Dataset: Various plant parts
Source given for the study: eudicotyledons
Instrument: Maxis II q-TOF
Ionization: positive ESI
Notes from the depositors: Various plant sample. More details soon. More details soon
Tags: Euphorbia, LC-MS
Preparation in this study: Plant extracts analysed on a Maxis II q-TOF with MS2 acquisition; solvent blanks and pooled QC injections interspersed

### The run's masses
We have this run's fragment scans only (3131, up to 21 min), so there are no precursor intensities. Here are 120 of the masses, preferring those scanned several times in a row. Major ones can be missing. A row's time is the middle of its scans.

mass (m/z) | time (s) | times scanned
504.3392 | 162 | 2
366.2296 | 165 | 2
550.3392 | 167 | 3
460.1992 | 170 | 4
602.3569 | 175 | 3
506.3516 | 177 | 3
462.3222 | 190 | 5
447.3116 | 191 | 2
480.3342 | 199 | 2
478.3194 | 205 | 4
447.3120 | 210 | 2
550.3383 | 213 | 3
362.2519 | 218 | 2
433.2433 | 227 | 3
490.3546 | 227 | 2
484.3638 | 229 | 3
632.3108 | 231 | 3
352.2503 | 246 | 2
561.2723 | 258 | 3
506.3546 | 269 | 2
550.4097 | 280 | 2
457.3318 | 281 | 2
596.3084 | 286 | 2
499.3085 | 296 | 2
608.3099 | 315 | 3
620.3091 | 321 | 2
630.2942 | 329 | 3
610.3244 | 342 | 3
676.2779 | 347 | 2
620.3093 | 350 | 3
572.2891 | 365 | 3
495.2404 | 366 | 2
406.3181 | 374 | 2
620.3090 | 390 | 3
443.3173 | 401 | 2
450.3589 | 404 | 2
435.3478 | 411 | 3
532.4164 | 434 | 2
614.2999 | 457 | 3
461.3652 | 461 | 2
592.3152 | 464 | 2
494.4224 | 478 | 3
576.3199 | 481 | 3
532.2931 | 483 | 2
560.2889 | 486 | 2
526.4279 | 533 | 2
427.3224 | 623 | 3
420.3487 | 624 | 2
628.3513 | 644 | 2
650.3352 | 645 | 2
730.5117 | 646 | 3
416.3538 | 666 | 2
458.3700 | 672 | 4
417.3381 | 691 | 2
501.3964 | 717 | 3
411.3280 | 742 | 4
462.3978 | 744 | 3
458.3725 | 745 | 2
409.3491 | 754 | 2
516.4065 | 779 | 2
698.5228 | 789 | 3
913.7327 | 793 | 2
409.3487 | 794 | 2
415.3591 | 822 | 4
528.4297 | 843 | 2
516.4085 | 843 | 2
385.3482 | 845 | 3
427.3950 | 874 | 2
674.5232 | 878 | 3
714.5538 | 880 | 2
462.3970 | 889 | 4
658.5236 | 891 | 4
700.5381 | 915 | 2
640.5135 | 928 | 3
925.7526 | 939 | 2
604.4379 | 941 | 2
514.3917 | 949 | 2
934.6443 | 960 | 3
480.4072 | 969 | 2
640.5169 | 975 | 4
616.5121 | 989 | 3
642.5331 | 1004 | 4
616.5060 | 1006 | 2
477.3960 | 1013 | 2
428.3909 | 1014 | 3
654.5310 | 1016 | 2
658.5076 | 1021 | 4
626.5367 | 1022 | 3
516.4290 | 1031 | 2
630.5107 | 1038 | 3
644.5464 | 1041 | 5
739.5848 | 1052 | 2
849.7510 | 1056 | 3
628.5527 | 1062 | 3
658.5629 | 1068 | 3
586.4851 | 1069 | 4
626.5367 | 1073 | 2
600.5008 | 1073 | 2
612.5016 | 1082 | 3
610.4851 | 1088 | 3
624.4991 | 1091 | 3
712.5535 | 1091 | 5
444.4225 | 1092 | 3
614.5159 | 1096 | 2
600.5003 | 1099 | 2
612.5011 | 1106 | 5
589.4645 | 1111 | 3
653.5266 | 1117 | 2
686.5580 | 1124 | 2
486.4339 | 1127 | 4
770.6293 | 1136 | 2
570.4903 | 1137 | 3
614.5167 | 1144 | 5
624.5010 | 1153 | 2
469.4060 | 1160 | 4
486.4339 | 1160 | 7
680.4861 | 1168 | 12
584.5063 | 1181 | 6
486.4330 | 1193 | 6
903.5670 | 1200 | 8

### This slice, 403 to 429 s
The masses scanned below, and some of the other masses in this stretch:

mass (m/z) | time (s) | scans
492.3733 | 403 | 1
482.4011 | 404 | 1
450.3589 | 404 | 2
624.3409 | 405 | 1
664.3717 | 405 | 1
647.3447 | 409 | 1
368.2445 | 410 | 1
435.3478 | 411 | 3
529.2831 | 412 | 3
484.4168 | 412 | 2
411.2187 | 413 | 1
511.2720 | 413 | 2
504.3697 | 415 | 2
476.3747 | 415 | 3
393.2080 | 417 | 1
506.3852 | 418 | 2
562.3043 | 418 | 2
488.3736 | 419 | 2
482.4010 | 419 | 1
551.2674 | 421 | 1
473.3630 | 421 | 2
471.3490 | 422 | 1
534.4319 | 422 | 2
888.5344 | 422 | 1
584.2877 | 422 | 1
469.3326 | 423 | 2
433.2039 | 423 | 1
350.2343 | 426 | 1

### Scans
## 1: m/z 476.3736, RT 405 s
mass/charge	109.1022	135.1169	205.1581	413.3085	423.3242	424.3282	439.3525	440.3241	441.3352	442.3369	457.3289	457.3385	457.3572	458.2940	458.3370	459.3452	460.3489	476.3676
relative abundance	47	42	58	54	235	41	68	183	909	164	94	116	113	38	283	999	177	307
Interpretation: Likely formula C29H46O4 ([M+NH4]+, ion C29H50NO4+).
Annotated peaks: 459.3452: C29H47O4+ (loss of NH3) | 458.3370: C29H46O4+• | 457.3572: C29H47NO3+• | 441.3352: C29H45O3+ (loss of H2O + NH3) | 423.3242: C29H43O2+ (loss of 2 H2O + NH3) | 205.1581: C14H21O+

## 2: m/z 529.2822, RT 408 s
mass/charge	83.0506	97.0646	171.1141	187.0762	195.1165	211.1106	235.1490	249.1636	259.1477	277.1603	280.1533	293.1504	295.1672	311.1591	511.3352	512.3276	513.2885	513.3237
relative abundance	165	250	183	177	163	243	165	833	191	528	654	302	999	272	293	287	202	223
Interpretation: Tentative composition C30H41O8+.
Annotated peaks: 277.1603: C20H21O+ | 259.1477: C20H19+ | 249.1636: C19H21+ | 235.1490: C18H19+ | 211.1106: C15H15O+ | 195.1165: C15H15+ | 187.0762: C12H11O2+ | 97.0646: C6H9O+

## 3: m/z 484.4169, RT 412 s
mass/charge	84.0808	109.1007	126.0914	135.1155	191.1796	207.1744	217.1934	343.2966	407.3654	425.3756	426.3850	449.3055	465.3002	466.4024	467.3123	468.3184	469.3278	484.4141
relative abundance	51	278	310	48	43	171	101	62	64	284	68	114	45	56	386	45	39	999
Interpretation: Likely formula C32H53NO2 ([M+H]+, ion C32H54NO2+).
Annotated peaks: 484.4141: C32H54NO2+ precursor | 466.4024: C32H52NO+ (loss of H2O) | 426.3850: C30H50O+• | 425.3756: C30H49O+ (loss of C2H5NO) | 407.3654: C30H47+ (loss of C2H7NO2) | 207.1744: C14H23O+ | 126.0914: C7H12NO+ | 109.1007: C8H13+ | 84.0808: C5H10N+

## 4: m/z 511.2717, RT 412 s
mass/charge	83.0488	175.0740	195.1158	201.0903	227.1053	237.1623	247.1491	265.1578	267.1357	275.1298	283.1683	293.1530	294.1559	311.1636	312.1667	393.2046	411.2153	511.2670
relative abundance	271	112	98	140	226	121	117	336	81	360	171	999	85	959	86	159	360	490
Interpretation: Likely formula C30H38O7 ([M+H]+, ion C30H39O7+).
Annotated peaks: 511.2670: C30H39O7+ precursor | 411.2153: C25H31O5+ | 393.2046: C25H29O4+ | 311.1636: C20H23O3+ | 293.1530: C20H21O2+ | 283.1683: C19H23O2+ | 265.1578: C19H21O+ | 247.1491: C19H19+ | 237.1623: C18H21+ | 227.1053: C15H15O2+ | 201.0903: C13H13O2+ | 195.1158: C15H15+ | 83.0488: C5H7O+

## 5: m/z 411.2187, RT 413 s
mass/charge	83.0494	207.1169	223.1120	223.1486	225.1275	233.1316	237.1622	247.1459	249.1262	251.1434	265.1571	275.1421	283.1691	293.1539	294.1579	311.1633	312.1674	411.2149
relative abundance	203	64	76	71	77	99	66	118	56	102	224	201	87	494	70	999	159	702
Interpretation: Tentative composition C25H31O5+.
Annotated peaks: 411.2149: C25H31O5+ precursor | 311.1633: C20H23O3+ | 293.1539: C20H21O2+ | 283.1691: C19H23O2+ | 275.1421: C20H19O+ | 265.1571: C19H21O+ | 251.1434: C18H19O+ | 249.1262: C18H17O+ | 233.1316: C18H17+ | 225.1275: C16H17O+ | 223.1486: C17H19+ | 223.1120: C16H15O+ | 207.1169: C16H15+ | 83.0494: C5H7O+

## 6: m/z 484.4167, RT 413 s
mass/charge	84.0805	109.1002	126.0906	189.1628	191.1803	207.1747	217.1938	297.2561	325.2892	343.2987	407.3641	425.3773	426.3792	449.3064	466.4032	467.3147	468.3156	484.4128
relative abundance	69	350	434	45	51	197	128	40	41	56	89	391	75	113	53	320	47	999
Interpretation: Likely formula C32H53NO2 ([M+H]+, ion C32H54NO2+).
Annotated peaks: 484.4128: C32H54NO2+ precursor | 466.4032: C32H52NO+ (loss of H2O) | 425.3773: C30H49O+ (loss of C2H5NO) | 343.2987: C24H39O+ | 325.2892: C24H37+ | 297.2561: C22H33+ | 217.1938: C16H25+ | 207.1747: C14H23O+ | 126.0906: C7H12NO+ | 109.1002: C8H13+ | 84.0805: C5H10N+

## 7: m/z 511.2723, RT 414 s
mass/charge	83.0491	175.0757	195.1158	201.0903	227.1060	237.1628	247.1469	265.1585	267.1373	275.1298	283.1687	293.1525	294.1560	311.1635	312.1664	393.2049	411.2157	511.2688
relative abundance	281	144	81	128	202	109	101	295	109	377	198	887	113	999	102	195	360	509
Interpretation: Likely formula C30H38O7 ([M+H]+, ion C30H39O7+).
Annotated peaks: 511.2688: C30H39O7+ precursor | 411.2157: C25H31O5+ | 393.2049: C25H29O4+ | 311.1635: C20H23O3+ | 293.1525: C20H21O2+ | 283.1687: C19H23O2+ | 267.1373: C18H19O2+ | 265.1585: C19H21O+ | 247.1469: C19H19+ | 237.1628: C18H21+ | 227.1060: C15H15O2+ | 201.0903: C13H13O2+ | 195.1158: C15H15+ | 175.0757: C11H11O2+ | 83.0491: C5H7O+

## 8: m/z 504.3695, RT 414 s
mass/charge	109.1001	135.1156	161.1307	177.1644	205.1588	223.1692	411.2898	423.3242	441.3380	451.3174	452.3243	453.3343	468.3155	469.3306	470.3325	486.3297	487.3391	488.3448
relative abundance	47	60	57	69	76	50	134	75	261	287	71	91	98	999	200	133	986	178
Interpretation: Likely formula C30H46O5 ([M+NH4]+, ion C30H50NO5+).
Annotated peaks: 487.3391: C30H47O5+ (loss of NH3) | 469.3306: C30H45O4+ (loss of H2O + NH3) | 441.3380: C29H45O3+ (loss of CH5NO2) | 423.3242: C29H43O2+ | 411.2898: C27H39O3+ | 223.1692: C14H23O2+ | 205.1588: C14H21O+ | 177.1644: C13H21+

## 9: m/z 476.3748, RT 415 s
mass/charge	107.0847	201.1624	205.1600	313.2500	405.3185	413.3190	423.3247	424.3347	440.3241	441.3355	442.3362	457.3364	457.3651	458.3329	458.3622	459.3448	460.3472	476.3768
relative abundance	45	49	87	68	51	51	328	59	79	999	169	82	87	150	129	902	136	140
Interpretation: Likely formula C29H46O4 ([M+NH4]+, ion C29H50NO4+).
Annotated peaks: 476.3768: C29H50NO4+ precursor | 459.3448: C29H47O4+ (loss of NH3) | 458.3622: C29H48NO3+ (loss of H2O) | 441.3355: C29H45O3+ (loss of H2O + NH3) | 423.3247: C29H43O2+ (loss of 2 H2O + NH3) | 107.0847: C8H11+

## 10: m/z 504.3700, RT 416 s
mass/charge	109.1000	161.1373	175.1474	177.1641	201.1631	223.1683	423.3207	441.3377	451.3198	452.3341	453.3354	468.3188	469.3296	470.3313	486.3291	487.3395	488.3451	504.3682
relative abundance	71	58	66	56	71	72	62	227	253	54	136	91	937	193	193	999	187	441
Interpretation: Likely formula C30H46O5 ([M+NH4]+, ion C30H50NO5+).
Annotated peaks: 504.3682: C30H50NO5+ precursor | 487.3395: C30H47O5+ (loss of NH3) | 469.3296: C30H45O4+ (loss of H2O + NH3) | 451.3198: C30H43O3+ (loss of 2 H2O + NH3) | 441.3377: C29H45O3+ (loss of CH5NO2) | 223.1683: C14H23O2+ | 201.1631: C15H21+ | 177.1641: C13H21+

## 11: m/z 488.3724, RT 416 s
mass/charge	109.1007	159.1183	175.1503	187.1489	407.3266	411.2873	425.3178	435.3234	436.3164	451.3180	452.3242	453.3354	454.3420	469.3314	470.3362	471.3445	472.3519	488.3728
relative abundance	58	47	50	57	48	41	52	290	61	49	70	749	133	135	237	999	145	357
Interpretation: Likely formula C30H46O4 ([M+NH4]+, ion C30H50NO4+).
Annotated peaks: 488.3728: C30H50NO4+ precursor | 472.3519: C30H48O4+• | 471.3445: C30H47O4+ (loss of NH3) | 470.3362: C30H46O4+• | 454.3420: C30H46O3+• | 453.3354: C30H45O3+ (loss of H2O + NH3) | 435.3234: C30H43O2+ (loss of 2 H2O + NH3) | 411.2873: C27H39O3+ | 187.1489: C14H19+ | 109.1007: C8H13+

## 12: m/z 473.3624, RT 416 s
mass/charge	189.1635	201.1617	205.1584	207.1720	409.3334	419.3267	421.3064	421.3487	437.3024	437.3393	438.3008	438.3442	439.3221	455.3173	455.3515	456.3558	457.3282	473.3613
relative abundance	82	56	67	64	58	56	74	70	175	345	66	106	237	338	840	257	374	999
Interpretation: Tentative composition C30H49O4+. A better scan would help confirm this.
Annotated peaks: 473.3613: C30H49O4+ precursor | 455.3515: C30H47O3+ (loss of H2O) | 439.3221: C29H43O3+ | 437.3393: C30H45O2+ (loss of 2 H2O) | 409.3334: C25H45O4+ (loss of C5H4) | 205.1584: C14H21O+

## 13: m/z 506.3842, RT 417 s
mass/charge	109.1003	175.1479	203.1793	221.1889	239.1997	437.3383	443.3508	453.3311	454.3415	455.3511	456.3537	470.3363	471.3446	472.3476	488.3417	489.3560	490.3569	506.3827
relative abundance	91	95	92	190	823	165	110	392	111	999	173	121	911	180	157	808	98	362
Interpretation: Likely formula C30H48O5 ([M+NH4]+, ion C30H52NO5+).
Annotated peaks: 506.3827: C30H52NO5+ precursor | 489.3560: C30H49O5+ (loss of NH3) | 471.3446: C30H47O4+ (loss of H2O + NH3) | 470.3363: C30H46O4+• | 454.3415: C30H46O3+• | 443.3508: C29H47O3+ (loss of CH5NO2) | 239.1997: C15H27O2+ | 221.1889: C15H25O+ | 109.1003: C8H13+

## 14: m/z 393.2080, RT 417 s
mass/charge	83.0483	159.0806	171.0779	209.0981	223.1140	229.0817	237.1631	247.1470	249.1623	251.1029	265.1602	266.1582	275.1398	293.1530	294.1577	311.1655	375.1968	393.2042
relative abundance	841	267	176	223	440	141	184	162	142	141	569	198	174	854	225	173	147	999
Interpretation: Tentative composition C25H29O4+.
Annotated peaks: 393.2042: C25H29O4+ precursor | 375.1968: C25H27O3+ (loss of H2O) | 311.1655: C20H23O3+ (loss of C5H6O) | 293.1530: C20H21O2+ | 265.1602: C19H21O+ | 249.1623: C19H21+ | 247.1470: C19H19+ | 237.1631: C18H21+ | 159.0806: C11H11O+ | 83.0483: C5H7O+

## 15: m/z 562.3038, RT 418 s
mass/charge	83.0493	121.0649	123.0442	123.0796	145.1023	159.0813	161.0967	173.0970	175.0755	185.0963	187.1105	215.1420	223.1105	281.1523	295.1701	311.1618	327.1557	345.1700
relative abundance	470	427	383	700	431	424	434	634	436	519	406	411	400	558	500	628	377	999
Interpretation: Fragments with one fitting formula: 83.0493 C5H7O+.

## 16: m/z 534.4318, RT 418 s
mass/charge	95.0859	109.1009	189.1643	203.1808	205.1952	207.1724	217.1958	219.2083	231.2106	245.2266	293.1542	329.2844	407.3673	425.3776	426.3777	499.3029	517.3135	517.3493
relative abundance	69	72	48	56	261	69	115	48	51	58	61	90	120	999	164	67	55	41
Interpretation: Tentative composition C36H56NO2+.
Annotated peaks: 425.3776: C30H49O+ | 407.3673: C30H47+ | 329.2844: C23H37O+ | 293.1542: C20H21O2+ | 245.2266: C18H29+ | 231.2106: C17H27+ | 217.1958: C16H25+ | 205.1952: C15H25+ | 109.1009: C8H13+ | 95.0859: C7H11+

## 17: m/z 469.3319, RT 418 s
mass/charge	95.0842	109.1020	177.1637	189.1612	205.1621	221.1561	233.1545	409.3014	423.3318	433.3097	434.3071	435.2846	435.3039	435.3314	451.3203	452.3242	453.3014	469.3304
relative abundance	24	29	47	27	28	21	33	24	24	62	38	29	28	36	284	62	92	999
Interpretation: The ion is C30H45O4+.
Annotated peaks: 469.3304: C30H45O4+ precursor | 453.3014: C29H41O4+ (loss of CH4) | 451.3203: C30H43O3+ (loss of H2O) | 433.3097: C30H41O2+ (loss of 2 H2O) | 233.1545: C15H21O2+ | 177.1637: C13H21+ | 109.1020: C8H13+

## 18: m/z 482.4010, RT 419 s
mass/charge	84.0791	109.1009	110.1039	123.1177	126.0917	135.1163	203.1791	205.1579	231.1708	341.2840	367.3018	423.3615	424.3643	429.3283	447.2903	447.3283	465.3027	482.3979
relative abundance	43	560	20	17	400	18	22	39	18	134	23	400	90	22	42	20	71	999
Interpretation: Tentative formulas, best first: C32H52NO2+ 0.81. If right, neutral C32H51NO2, [M+H]+. Under C32H52NO2+: assigned product ions: 423.3615 C30H47O+, 341.2840 C24H37O+, 205.1579 C14H21O+, 126.0917 C7H12NO+, 109.1009 C8H13+.

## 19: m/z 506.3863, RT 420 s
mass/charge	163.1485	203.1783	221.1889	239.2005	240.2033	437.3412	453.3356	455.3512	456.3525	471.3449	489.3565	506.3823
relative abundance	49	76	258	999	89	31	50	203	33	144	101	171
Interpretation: The ion is C30H52NO5+.
Annotated peaks: 506.3823: C30H52NO5+ precursor | 489.3565: C30H49O5+ (loss of NH3) | 471.3449: C30H47O4+ (loss of H2O + NH3) | 453.3356: C30H45O3+ (loss of 2 H2O + NH3) | 239.2005: C15H27O2+ | 221.1889: C15H25O+

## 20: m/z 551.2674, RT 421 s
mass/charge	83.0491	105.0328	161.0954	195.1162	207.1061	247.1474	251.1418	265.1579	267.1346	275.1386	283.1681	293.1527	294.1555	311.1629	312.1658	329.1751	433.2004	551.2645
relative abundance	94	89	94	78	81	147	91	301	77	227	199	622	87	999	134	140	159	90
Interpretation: Tentative composition C32H39O8+. Likely class: Prenol lipids.
Annotated peaks: 551.2645: C32H39O8+ precursor | 433.2004: C27H29O5+ | 329.1751: C20H25O4+ | 311.1629: C20H23O3+ | 293.1527: C20H21O2+ | 283.1681: C19H23O2+ | 265.1579: C19H21O+ | 251.1418: C18H19O+ | 247.1474: C19H19+ | 195.1162: C15H15+ | 161.0954: C11H13O+ | 105.0328: C7H5O+ | 83.0491: C5H7O+
Possible structures for C32H38O8 [M+H]+ (probability): CC=C(C)C(=O)OCC1=CC2C(=O)C3(C=C(C)C(O)C3(O)C1O)C(C)CC1C2C1(C)COC(=O)c1ccccc1 (0.15) | CC=C(C)C(=O)OC1C(CO)=CC2C(=O)C3(C=C(C)C(O)C13O)C(C)CC1C2C1(C)COC(=O)c1ccccc1 (0.13) | CC=C(C)C(=O)OC1C(C)C2(O)C(C=C(C)C(O)C3(O)C(=O)C(C)=CC32)C2C(C)(C)C12OC(=O)c1ccccc1 (0.10) | none of these (0.62)

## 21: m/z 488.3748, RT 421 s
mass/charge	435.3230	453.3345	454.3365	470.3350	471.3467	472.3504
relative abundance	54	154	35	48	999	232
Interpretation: Likely formula C30H46O4 ([M+NH4]+, ion C30H50NO4+).
Annotated peaks: 471.3467: C30H47O4+ (loss of NH3) | 453.3345: C30H45O3+ (loss of H2O + NH3)

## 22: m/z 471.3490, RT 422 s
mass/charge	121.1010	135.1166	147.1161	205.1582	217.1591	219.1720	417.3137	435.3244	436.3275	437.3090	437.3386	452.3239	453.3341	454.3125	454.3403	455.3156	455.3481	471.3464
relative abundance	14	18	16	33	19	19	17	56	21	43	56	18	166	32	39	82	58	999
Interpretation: The ion is C30H47O4+.
Annotated peaks: 471.3464: C30H47O4+ precursor | 455.3156: C29H43O4+ (loss of CH4) | 453.3341: C30H45O3+ (loss of H2O) | 435.3244: C30H43O2+ (loss of 2 H2O) | 417.3137: C30H41O+ (loss of 3 H2O) | 217.1591: C15H21O+ | 205.1582: C14H21O+ | 147.1161: C11H15+

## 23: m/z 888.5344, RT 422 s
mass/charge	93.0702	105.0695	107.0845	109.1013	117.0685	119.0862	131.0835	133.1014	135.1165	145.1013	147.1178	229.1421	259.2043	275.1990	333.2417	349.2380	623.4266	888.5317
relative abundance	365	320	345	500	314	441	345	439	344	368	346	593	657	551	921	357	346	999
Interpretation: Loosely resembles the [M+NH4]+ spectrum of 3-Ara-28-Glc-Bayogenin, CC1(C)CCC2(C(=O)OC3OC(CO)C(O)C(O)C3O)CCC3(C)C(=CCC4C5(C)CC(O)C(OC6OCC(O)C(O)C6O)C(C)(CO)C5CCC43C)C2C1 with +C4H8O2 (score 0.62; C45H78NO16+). Fragments with one fitting formula: 147.1178 C11H15+, 145.1013 C11H13+, 119.0862 C9H11+, 109.1013 C8H13+, 105.0695 C8H9+, 93.0702 C7H9+.

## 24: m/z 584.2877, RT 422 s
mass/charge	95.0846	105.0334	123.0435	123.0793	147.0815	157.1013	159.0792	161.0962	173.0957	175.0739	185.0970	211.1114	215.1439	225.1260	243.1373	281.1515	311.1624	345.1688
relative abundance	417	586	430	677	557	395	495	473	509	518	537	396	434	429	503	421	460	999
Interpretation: Tentative composition C32H42NO9+.
Annotated peaks: 345.1688: C20H25O5+ | 311.1624: C20H23O3+ | 243.1373: C16H19O2+ | 225.1260: C16H17O+ | 215.1439: C15H19O+ | 211.1114: C15H15O+ | 185.0970: C13H13O+ | 173.0957: C12H13O+ | 161.0962: C11H13O+ | 157.1013: C12H13+ | 123.0435: C7H7O2+ | 105.0334: C7H5O+ | 95.0846: C7H11+

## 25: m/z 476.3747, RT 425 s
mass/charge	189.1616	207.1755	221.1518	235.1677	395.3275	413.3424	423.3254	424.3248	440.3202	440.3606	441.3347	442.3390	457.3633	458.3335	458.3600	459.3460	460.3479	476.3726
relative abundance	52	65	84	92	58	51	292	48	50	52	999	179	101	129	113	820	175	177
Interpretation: Likely formula C29H46O4 ([M+NH4]+, ion C29H50NO4+).
Annotated peaks: 476.3726: C29H50NO4+ precursor | 459.3460: C29H47O4+ (loss of NH3) | 441.3347: C29H45O3+ (loss of H2O + NH3) | 423.3254: C29H43O2+ (loss of 2 H2O + NH3) | 413.3424: C28H45O2+ (loss of CH5NO2) | 207.1755: C14H23O+

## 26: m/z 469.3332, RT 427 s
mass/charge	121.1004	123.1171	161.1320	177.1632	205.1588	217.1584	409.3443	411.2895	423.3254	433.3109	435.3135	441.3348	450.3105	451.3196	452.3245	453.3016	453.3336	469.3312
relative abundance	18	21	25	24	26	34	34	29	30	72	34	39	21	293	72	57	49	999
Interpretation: The ion is C30H45O4+.
Annotated peaks: 469.3312: C30H45O4+ precursor | 453.3016: C29H41O4+ (loss of CH4) | 451.3196: C30H43O3+ (loss of H2O) | 441.3348: C29H45O3+ (loss of CO) | 433.3109: C30H41O2+ (loss of 2 H2O) | 423.3254: C29H43O2+ (loss of CH2O2) | 411.2895: C27H39O3+ (loss of C3H6O) | 217.1584: C15H21O+ | 205.1588: C14H21O+ | 177.1632: C13H21+

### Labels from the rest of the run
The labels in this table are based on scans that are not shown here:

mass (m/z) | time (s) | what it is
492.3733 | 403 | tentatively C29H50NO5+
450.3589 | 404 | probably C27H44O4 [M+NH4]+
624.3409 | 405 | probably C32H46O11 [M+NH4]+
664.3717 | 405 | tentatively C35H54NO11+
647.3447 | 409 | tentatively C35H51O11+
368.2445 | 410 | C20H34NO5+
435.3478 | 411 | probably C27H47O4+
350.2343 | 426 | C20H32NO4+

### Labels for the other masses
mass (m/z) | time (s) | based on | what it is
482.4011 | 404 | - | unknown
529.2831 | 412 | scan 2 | tentatively C30H41O8+
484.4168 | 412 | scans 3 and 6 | probably C32H53NO2 [M+H]+
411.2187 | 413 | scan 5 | tentatively C25H31O5+
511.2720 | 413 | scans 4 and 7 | probably C30H38O7 [M+H]+
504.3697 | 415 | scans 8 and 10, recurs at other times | probably C30H46O5 [M+NH4]+ (perhaps background, or a peak's tail)
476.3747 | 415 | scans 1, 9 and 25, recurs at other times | probably C29H46O4 [M+NH4]+ (perhaps background, or a peak's tail)
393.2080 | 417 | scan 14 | tentatively C25H29O4+
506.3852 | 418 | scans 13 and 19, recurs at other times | probably C30H48O5 [M+NH4]+ (perhaps background, or a peak's tail)
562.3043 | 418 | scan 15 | unknown
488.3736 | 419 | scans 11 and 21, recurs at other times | probably C30H46O4 [M+NH4]+ (perhaps background, or a peak's tail)
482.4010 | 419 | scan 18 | unknown
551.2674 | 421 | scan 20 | tentatively C32H39O8+
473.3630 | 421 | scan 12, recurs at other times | tentatively C30H49O4+ (perhaps background, or a peak's tail)
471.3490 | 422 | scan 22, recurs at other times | C30H47O4+ (perhaps background, or a peak's tail)
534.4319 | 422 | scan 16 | tentatively C36H56NO2+
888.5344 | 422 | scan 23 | unknown
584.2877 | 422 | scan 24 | tentatively C32H42NO9+
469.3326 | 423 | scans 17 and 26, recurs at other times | C30H45O4+ (perhaps background, or a peak's tail)
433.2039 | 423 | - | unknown